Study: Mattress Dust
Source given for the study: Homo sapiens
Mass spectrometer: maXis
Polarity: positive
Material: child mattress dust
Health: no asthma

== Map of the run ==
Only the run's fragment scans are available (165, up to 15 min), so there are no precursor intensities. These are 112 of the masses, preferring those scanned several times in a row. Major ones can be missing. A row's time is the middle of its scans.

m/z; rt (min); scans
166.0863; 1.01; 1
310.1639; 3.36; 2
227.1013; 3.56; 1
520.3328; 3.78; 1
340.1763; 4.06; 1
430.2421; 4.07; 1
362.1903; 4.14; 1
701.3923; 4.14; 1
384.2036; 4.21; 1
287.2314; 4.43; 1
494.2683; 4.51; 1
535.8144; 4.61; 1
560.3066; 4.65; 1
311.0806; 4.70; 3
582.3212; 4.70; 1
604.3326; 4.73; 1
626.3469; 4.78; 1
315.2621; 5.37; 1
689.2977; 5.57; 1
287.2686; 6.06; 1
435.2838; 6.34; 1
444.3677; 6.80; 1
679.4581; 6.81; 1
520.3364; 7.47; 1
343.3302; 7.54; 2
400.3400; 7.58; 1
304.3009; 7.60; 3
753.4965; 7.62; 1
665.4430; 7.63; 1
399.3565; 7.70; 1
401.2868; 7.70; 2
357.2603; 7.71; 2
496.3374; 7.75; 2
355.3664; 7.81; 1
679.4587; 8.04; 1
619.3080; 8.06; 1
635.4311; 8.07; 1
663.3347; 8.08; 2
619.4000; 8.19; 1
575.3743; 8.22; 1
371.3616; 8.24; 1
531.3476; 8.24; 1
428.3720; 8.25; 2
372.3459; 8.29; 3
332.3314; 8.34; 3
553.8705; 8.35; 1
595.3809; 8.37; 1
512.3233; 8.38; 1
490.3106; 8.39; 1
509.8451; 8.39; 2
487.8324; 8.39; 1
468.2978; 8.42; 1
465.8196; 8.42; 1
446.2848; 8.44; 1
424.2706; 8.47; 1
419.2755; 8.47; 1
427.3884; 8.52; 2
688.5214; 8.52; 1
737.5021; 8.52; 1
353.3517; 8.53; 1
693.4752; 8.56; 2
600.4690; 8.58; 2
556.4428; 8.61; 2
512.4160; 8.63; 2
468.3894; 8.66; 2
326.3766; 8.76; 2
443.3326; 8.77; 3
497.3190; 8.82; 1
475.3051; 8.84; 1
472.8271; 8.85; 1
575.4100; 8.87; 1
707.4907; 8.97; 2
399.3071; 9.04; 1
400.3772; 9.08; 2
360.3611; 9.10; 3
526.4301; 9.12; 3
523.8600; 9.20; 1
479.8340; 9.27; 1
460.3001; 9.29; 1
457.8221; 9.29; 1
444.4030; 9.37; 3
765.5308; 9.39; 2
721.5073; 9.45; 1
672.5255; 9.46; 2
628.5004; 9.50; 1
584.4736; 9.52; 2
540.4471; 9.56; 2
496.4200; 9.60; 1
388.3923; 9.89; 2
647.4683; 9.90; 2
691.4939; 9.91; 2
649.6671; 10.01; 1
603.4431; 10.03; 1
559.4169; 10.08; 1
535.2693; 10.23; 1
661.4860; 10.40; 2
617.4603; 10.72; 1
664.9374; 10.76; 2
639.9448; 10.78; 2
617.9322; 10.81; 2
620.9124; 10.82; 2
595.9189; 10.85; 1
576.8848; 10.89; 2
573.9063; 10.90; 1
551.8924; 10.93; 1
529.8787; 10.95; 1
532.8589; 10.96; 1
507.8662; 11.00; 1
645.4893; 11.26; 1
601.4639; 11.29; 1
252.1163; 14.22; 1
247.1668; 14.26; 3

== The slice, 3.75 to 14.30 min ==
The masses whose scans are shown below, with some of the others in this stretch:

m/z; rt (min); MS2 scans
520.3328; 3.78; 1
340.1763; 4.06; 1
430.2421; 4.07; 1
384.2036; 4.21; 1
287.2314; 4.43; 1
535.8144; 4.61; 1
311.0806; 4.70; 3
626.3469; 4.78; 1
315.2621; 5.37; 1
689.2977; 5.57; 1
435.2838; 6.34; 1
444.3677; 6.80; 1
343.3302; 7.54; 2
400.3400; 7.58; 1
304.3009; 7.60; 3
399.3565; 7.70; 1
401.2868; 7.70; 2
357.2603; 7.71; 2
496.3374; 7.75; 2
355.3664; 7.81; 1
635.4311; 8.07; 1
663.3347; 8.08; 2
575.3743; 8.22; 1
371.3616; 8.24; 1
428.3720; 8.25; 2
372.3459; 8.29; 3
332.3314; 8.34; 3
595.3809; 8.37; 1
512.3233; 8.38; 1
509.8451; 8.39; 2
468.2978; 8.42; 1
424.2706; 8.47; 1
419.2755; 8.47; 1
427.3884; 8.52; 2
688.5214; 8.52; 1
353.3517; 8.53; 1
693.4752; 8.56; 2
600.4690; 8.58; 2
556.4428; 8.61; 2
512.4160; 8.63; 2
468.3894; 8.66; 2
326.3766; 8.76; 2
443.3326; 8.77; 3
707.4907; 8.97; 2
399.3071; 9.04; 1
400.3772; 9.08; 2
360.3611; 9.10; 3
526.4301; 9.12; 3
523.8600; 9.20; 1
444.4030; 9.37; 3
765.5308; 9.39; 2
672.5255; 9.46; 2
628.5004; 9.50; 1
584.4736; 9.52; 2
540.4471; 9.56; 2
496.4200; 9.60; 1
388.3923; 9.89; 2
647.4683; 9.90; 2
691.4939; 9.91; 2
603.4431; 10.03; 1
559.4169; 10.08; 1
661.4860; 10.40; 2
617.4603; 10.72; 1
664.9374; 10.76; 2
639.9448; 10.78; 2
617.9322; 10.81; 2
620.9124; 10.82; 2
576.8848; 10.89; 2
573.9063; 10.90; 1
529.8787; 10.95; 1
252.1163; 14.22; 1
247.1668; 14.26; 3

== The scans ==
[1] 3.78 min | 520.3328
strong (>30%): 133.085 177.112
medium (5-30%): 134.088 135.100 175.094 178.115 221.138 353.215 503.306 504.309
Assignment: Likely undecaethylene glycol, OCCOCCOCCOCCOCCOCCOCCOCCOCCOCCOCCO (C22H46O12, [M+NH4]+). Class: Organooxygen compounds.
Fragment ions:
- 503.306: C22H47O12+
- 221.138: C10H21O5+ from *CCOCCOCCOCCOCCO
- 175.094: C8H15O4+
- 135.100: C6H15O3+ from *CCOCCOCCO
- 133.085: C6H13O3+ from *CCOCCOCCO
Candidates for C22H46O12 [M+NH4]+, with the chance of each:
- undecaethylene glycol, OCCOCCOCCOCCOCCOCCOCCOCCOCCOCCOCCO 0.84
- something else 0.16

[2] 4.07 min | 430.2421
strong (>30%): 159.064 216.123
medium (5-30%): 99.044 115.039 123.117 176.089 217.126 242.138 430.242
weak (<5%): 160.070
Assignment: Likely COC(=O)CCC(=O)OCCN1C(C)(C)CC(OC(=O)CCC(=O)OC)CC1(C)C (C21H35NO8, [M+H]+). Class: Carboxylic acids and derivatives.
Fragment ions:
- 430.242: C21H36NO8+ precursor
- 242.138: C12H20NO4+
- 216.123: C10H18NO4+
- 159.064: C7H11O4+ from *CCOC(=O)CCC(=O)OC
- 123.117: C9H15+
- 115.039: C5H7O3+ from *C(=O)CCC(=O)OC
- 99.044: C5H7O2+
Candidates for C21H35NO8 [M+H]+, with the chance of each:
- COC(=O)CCC(=O)OCCN1C(C)(C)CC(OC(=O)CCC(=O)OC)CC1(C)C 0.78
- something else 0.22

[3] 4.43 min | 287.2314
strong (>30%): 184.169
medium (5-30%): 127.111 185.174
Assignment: Likely carboxymethyl-dimethyl-[3-(octanoylamino)propyl]azanium, CCCCCCCC(=O)NCCC[N+](C)(C)CC(=O)[O-] (C15H30N2O3, [M+H]+).
Fragment ions:
- 184.169: C11H22NO+ from *CCCNC(=O)CCCCCCC
- 127.111: C8H15O+ from *C(=O)CCCCCCC
Candidates for C15H30N2O3 [M+H]+, with the chance of each:
- carboxymethyl-dimethyl-[3-(octanoylamino)propyl]azanium, CCCCCCCC(=O)NCCC[N+](C)(C)CC(=O)[O-] 0.82
- something else 0.18

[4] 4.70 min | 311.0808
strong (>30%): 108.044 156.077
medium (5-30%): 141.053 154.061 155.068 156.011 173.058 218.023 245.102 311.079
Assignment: Likely Sulfadimethoxine, COc1cc(NS(=O)(=O)c2ccc(N)cc2)nc(OC)n1 (C12H14N4O4S, [M+H]+). Class: Benzene and substituted derivatives.
Fragment ions:
- 311.079: C12H15N4O4S+ precursor
- 245.102: C12H13N4O2+
- 218.023: C6H8N3O4S+ from *S(=O)(=O)Nc1cc(OC)nc(OC)n1
- 156.077: C6H10N3O2+ from *Nc1cc(OC)nc(OC)n1
- 156.011: C6H6NO2S+ from *S(=O)(=O)c1ccc(N)cc1
- 154.061: C6H8N3O2+ from *Nc1cc(OC)nc(OC)n1
- 108.044: C6H6NO+
Candidates for C12H14N4O4S [M+H]+, with the chance of each:
- Sulfadimethoxine, COc1cc(NS(=O)(=O)c2ccc(N)cc2)nc(OC)n1 0.78
- sulphamoprine, COc1cc(OC)nc(NS(=O)(=O)c2ccc(N)cc2)n1 0.09
- Sulfadoxine, COc1ncnc(NS(=O)(=O)c2ccc(N)cc2)c1OC 0.05
- something else 0.08

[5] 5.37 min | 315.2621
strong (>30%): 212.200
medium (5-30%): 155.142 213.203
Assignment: [M+H]+ of C17H34N2O3; best candidate, uncertain: 2-[3-(decanoylamino)propyl-dimethylazaniumyl]acetate, CCCCCCCCCC(=O)NCCC[N+](C)(C)CC(=O)[O-].
Fragment ions:
- 212.200: C13H26NO+
- 155.142: C10H19O+
Candidates for C17H34N2O3 [M+H]+, with the chance of each:
- 2-[3-(decanoylamino)propyl-dimethylazaniumyl]acetate, CCCCCCCCCC(=O)NCCC[N+](C)(C)CC(=O)[O-] 0.54
- something else 0.46

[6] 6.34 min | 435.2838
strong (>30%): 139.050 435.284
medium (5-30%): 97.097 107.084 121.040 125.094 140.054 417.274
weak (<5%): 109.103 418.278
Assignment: Likely formula C24H38N2O5 ([M+H]+, ion C24H39N2O5+).
Fragment ions:
- 435.284: C24H39N2O5+ precursor
- 417.274: C24H37N2O4+
- 139.050: C6H7N2O2+
- 125.094: C8H13O+
- 121.040: C6H5N2O+
- 109.103: C8H13+
- 107.084: C8H11+

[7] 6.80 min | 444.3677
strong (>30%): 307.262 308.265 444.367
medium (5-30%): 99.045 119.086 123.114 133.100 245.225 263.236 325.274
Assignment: Not annotated.

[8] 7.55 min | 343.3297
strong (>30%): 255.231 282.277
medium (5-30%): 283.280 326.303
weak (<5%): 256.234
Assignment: Likely formula C20H42N2O2 ([M+H]+, ion C20H43N2O2+).
Fragment ions:
- 326.303: C20H40NO2+
- 282.277: C18H36NO+
- 255.231: C16H31O2+

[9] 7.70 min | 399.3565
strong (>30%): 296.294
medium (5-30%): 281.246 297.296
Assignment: [M+H]+ of C23H46N2O3; probably pendecamaine, CCCCCCCCCCCCCCCC(=O)NCCC[N+](C)(C)CC(=O)[O-] or a near isomer. Class: Carboxylic acids and derivatives.
Fragment ions:
- 296.294: C19H38NO+
- 281.246: C18H33O2+

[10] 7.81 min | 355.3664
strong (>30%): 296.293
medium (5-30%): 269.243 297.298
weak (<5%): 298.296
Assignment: Tentatively 3-(hexadecanoylamino)propyl-trimethylazanium, CCCCCCCCCCCCCCCC(=O)NCCC[N+](C)(C)C or a related isomer (C22H47N2O, [M]+). Class: Fatty Acyls.
Fragment ions:
- 296.293: C19H38NO+

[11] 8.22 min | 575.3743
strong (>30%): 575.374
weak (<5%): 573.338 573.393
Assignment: Ion formula probably C28H56NaO10+. A better scan would help confirm this.

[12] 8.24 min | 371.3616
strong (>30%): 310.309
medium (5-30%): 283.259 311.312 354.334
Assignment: Likely formula C22H46N2O2 ([M+H]+, ion C22H47N2O2+).
Fragment ions:
- 354.334: C22H44NO2+
- 310.309: C20H40NO+

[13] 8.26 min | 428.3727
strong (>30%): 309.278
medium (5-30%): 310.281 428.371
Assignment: Tentatively CCCCCCCCC=CCCCCCCCC(=O)OCC[N+](C)(CCO)CCO or a related isomer (C25H50NO4, [M]+).
Fragment ions:
- 428.371: C25H50NO4+ precursor
- 309.278: C20H37O2+

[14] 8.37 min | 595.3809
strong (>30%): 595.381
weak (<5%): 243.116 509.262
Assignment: Ion formula probably C33H55O9+. A better scan would help confirm this.

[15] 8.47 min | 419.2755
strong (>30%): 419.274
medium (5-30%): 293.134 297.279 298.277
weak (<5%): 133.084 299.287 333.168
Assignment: Ion formula probably C23H40NaO5+. This ion alone may not settle the call.
Fragment ions:
- 419.274: C23H40NaO5+ precursor
- 333.168: C17H26NaO5+
- 297.279: C19H37O2+
- 293.134: C14H22NaO5+

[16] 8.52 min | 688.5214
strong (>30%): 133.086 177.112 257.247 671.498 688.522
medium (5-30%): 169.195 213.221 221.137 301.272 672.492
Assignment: Tentatively CCCCCCCCCCCCOCCOCCOCCOCCOCCOCCOCCOCCOCCOCCOCCO or a related isomer (C34H70O12, [M+NH4]+). Class: Organooxygen compounds.
Fragment ions:
- 688.522: C34H74NO12+ precursor
- 672.492: C33H70NO12+
- 671.498: C34H71O12+
- 301.272: C18H37O3+
- 257.247: C16H33O2+
- 221.137: C10H21O5+
- 213.221: C14H29O+
- 169.195: C12H25+
- 133.086: C6H13O3+

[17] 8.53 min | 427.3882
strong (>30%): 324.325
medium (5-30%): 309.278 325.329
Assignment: Tentatively carboxymethyl-dimethyl-[3-(octadecanoylamino)propyl]azanium, CCCCCCCCCCCCCCCCCC(=O)NCCC[N+](C)(C)CC(=O)[O-] or a related isomer (C25H50N2O3, [M+H]+).
Fragment ions:
- 324.325: C21H42NO+
- 309.278: C20H37O2+

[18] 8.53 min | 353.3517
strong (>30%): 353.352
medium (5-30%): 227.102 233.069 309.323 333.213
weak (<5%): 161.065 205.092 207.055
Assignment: Ion formula probably C22H45N2O+. A better scan would help confirm this.

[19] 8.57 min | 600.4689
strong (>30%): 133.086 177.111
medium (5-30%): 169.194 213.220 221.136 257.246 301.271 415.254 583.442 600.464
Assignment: Tentatively Polidocanol, CCCCCCCCCCCCOCCOCCOCCOCCOCCOCCOCCOCCOCCO or a related isomer (C30H62O10, [M+NH4]+). Class: Organooxygen compounds.
Fragment ions:
- 600.464: C30H66NO10+ precursor
- 583.442: C30H63O10+
- 415.254: C18H39O10+
- 301.271: C18H37O3+
- 257.246: C16H33O2+
- 221.136: C10H21O5+
- 213.220: C14H29O+
- 169.194: C12H25+
- 133.086: C6H13O3+

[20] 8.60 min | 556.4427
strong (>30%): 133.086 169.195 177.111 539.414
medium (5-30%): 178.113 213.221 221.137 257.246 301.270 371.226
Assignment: Tentatively Octaethylene glycol monododecyl ether, CCCCCCCCCCCCOCCOCCOCCOCCOCCOCCOCCOCCO or a related isomer (C28H58O9, [M+NH4]+). Class: Organooxygen compounds.
Fragment ions:
- 539.414: C28H59O9+
- 371.226: C16H35O9+
- 301.270: C18H37O3+
- 257.246: C16H33O2+
- 221.137: C10H21O5+
- 213.221: C14H29O+
- 169.195: C12H25+
- 133.086: C6H13O3+

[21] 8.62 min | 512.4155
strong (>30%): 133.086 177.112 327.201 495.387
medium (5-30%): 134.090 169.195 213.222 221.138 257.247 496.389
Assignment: Tentatively Dodecylheptaglycol, CCCCCCCCCCCCOCCOCCOCCOCCOCCOCCOCCO or a related isomer (C26H54O8, [M+NH4]+). Class: Organooxygen compounds.
Fragment ions:
- 495.387: C26H55O8+
- 327.201: C14H31O8+
- 257.247: C16H33O2+
- 221.138: C10H21O5+
- 213.222: C14H29O+
- 169.195: C12H25+
- 133.086: C6H13O3+

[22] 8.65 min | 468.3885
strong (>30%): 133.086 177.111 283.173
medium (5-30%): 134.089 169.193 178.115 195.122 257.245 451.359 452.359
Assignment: Tentatively Hexaethylene glycol monododecyl ether, CCCCCCCCCCCCOCCOCCOCCOCCOCCOCCO or a related isomer (C24H50O7, [M+NH4]+). Class: Organooxygen compounds.
Fragment ions:
- 452.359: C23H50NO7+
- 451.359: C24H51O7+
- 283.173: C12H27O7+
- 257.245: C16H33O2+
- 195.122: C8H19O5+
- 169.193: C12H25+

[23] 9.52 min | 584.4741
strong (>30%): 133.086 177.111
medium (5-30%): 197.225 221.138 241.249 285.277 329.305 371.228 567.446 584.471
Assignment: Tentatively CCCCCCCCCCCCCCOCCOCCOCCOCCOCCOCCOCCOCCO or a related isomer (C30H62O9, [M+NH4]+). Class: Organooxygen compounds.
Fragment ions:
- 584.471: C30H66NO9+ precursor
- 567.446: C30H63O9+
- 371.228: C16H35O9+
- 285.277: C18H37O2+
- 221.138: C10H21O5+
- 197.225: C14H29+
- 133.086: C6H13O3+

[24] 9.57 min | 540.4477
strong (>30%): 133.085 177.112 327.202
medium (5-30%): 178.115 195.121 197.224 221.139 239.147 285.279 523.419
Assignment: Likely formula C28H58O8 ([M+NH4]+, ion C28H62NO8+). A better scan would help confirm this.
Fragment ions:
- 523.419: C28H59O8+
- 327.202: C14H31O8+
- 285.279: C18H37O2+
- 239.147: C10H23O6+
- 197.224: C14H29+
- 195.121: C8H19O5+
Candidates for C28H58O8 [M+NH4]+, with the chance of each:
- CCCCCCCCCCCCCCOCCOCCOCCOCCOCCOCCOCCO 0.36
- something else 0.64

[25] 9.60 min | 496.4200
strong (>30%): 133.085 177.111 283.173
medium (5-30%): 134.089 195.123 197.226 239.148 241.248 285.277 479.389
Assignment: Likely formula C26H54O7 ([M+NH4]+, ion C26H58NO7+). Class: Organooxygen compounds. A better scan would help confirm this.
Fragment ions:
- 479.389: C26H55O7+
- 283.173: C12H27O7+
- 239.148: C10H23O6+
- 197.226: C14H29+
- 195.123: C8H19O5+
Candidates for C26H54O7 [M+NH4]+, with the chance of each:
- 3,6,9,12,15,18-Hexaoxadotriacontan-1-ol, CCCCCCCCCCCCCCOCCOCCOCCOCCOCCOCCO 0.42
- something else 0.58

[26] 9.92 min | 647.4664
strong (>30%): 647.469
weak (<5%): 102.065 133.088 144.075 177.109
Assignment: Ion formula probably C33H68NaO10+. A better scan would help confirm this.

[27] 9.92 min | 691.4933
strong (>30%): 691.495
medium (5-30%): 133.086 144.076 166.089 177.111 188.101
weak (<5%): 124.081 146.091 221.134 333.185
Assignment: Likely formula C35H72O11 ([M+Na]+, ion C35H72NaO11+). This ion alone may not settle the call.
Fragment ions:
- 691.495: C35H72NaO11+ precursor
- 221.134: C17H17+
- 133.086: C6H13O3+

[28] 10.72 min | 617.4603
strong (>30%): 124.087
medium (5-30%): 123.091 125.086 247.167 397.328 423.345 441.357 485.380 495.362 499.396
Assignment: Likely formula C32H66O9 ([M+Na]+, ion C32H66NaO9+). This ion alone may not settle the call.
Fragment ions:
- 485.380: C26H54NaO6+
- 441.357: C24H50NaO5+
- 423.345: C24H48NaO4+
- 397.328: C22H46NaO4+

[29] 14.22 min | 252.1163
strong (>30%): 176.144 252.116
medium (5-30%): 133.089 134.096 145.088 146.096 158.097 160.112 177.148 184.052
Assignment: Losses from the precursor: C5H8 to 184.052. Candidate ion formulas, none certain: C12H18N3OS+ 0.39.

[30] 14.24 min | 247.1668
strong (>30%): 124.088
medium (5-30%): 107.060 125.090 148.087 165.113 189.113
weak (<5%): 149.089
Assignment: Ion formula probably C12H19N6+.
Fragment ions:
- 189.113: C10H13N4+
- 165.113: C8H13N4+
- 148.087: C8H10N3+
- 124.088: C6H10N3+
- 107.060: C6H7N2+

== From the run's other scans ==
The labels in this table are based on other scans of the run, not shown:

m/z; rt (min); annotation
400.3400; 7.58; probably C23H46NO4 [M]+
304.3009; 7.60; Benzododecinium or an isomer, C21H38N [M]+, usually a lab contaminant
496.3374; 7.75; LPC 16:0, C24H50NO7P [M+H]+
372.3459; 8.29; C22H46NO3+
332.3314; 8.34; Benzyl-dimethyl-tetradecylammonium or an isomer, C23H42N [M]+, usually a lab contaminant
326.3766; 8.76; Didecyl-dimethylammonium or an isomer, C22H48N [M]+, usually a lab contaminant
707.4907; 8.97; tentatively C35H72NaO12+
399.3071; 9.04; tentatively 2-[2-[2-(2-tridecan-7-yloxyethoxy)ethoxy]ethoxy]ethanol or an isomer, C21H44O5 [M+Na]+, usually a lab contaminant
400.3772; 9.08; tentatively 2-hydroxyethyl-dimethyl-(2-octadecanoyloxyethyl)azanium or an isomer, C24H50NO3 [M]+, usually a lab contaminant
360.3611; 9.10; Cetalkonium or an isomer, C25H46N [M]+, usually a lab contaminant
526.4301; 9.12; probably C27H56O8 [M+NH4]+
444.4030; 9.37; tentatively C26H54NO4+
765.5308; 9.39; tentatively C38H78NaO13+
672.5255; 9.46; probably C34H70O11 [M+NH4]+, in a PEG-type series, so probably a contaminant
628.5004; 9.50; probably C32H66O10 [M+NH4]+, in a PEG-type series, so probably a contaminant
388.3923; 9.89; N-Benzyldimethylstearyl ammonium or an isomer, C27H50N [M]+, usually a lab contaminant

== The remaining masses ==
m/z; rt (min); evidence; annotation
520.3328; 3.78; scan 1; likely undecaethylene glycol, C22H46O12 [M+NH4]+, usually a lab contaminant
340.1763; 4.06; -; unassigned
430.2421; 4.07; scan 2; likely COC(=O)CCC(=O)OCCN1C(C)(C)CC(OC(=O)CCC(=O)OC)CC1(C)C, C21H35NO8 [M+H]+, usually a lab contaminant
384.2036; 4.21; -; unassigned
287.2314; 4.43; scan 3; likely carboxymethyl-dimethyl-[3-(octanoylamino)propyl]azanium, C15H30N2O3 [M+H]+, usually a lab contaminant
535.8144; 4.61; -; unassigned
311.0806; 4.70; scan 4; likely Sulfadimethoxine, C12H14N4O4S [M+H]+, often an added standard
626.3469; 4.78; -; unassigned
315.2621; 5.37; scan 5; tentatively 2-[3-(decanoylamino)propyl-dimethylazaniumyl]acetate, C17H34N2O3 [M+H]+, usually a lab contaminant
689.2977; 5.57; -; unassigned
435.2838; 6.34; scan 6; probably C24H38N2O5 [M+H]+
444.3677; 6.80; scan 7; unassigned
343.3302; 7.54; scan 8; probably C20H42N2O2 [M+H]+
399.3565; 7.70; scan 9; likely pendecamaine or an isomer, C23H46N2O3 [M+H]+, usually a lab contaminant
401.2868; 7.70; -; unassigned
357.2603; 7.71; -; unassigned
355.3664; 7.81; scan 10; tentatively 3-(hexadecanoylamino)propyl-trimethylazanium or an isomer, C22H47N2O [M]+, usually a lab contaminant
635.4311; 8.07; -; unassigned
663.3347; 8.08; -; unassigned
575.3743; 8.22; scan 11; tentatively C28H56NaO10+
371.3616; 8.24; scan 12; probably C22H46N2O2 [M+H]+
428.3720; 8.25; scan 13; tentatively CCCCCCCCC=CCCCCCCCC(=O)OCC[N+](C)(CCO)CCO or an isomer, C25H50NO4 [M]+, usually a lab contaminant
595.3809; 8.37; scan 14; tentatively C33H55O9+
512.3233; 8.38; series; probably an ethoxylated polymer, in a series 44.026 Da apart in neutral mass
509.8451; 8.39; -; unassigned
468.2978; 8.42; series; probably an ethoxylated polymer, in a series 44.026 Da apart in neutral mass
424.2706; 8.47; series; probably an ethoxylated polymer, in a series 44.026 Da apart in neutral mass
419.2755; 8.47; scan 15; tentatively C23H40NaO5+
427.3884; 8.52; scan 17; tentatively carboxymethyl-dimethyl-[3-(octadecanoylamino)propyl]azanium or an isomer, C25H50N2O3 [M+H]+, usually a lab contaminant
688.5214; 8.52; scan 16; tentatively CCCCCCCCCCCCOCCOCCOCCOCCOCCOCCOCCOCCOCCOCCOCCO or an isomer, C34H70O12 [M+NH4]+, usually a lab contaminant
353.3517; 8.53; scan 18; tentatively C22H45N2O+
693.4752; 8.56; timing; probably [M+Na]+ of the molecule that gives 688.5214 (C34H70O12), usually a lab contaminant
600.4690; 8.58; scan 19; tentatively Polidocanol or an isomer, C30H62O10 [M+NH4]+, usually a lab contaminant
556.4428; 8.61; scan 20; tentatively Octaethylene glycol monododecyl ether or an isomer, C28H58O9 [M+NH4]+, usually a lab contaminant
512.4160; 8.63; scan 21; tentatively Dodecylheptaglycol or an isomer, C26H54O8 [M+NH4]+, usually a lab contaminant
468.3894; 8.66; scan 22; tentatively Hexaethylene glycol monododecyl ether or an isomer, C24H50O7 [M+NH4]+, usually a lab contaminant
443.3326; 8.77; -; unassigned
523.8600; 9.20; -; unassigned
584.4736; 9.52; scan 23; tentatively CCCCCCCCCCCCCCOCCOCCOCCOCCOCCOCCOCCOCCO or an isomer, C30H62O9 [M+NH4]+, usually a lab contaminant
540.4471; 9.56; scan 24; probably C28H58O8 [M+NH4]+, in a PEG-type series, so probably a contaminant
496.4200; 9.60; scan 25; probably C26H54O7 [M+NH4]+, in a PEG-type series, so probably a contaminant
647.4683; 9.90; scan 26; tentatively C33H68NaO10+
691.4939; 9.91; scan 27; probably C35H72O11 [M+Na]+
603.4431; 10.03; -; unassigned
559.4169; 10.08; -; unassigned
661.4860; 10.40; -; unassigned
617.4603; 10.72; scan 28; probably C32H66O9 [M+Na]+
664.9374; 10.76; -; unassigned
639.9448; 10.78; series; probably an ethoxylated polymer, in a series 44.026 Da apart in neutral mass
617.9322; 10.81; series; probably an ethoxylated polymer, in a series 44.026 Da apart in neutral mass
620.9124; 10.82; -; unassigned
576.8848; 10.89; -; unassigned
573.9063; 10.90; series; probably an ethoxylated polymer, in a series 44.026 Da apart in neutral mass
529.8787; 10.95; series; probably an ethoxylated polymer, in a series 44.026 Da apart in neutral mass
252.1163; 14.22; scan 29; unassigned
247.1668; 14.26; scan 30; tentatively C12H19N6+

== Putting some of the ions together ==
- At 8.52 min, 2 masses probably come from one molecule, tentatively CCCCCCCCCCCCOCCOCCOCCOCCOCCOCCOCCOCCOCCOCCOCCO or an isomer (C34H70O12), usually a lab contaminant: 688.5214 [M+NH4]+ and 693.4752 [M+Na]+.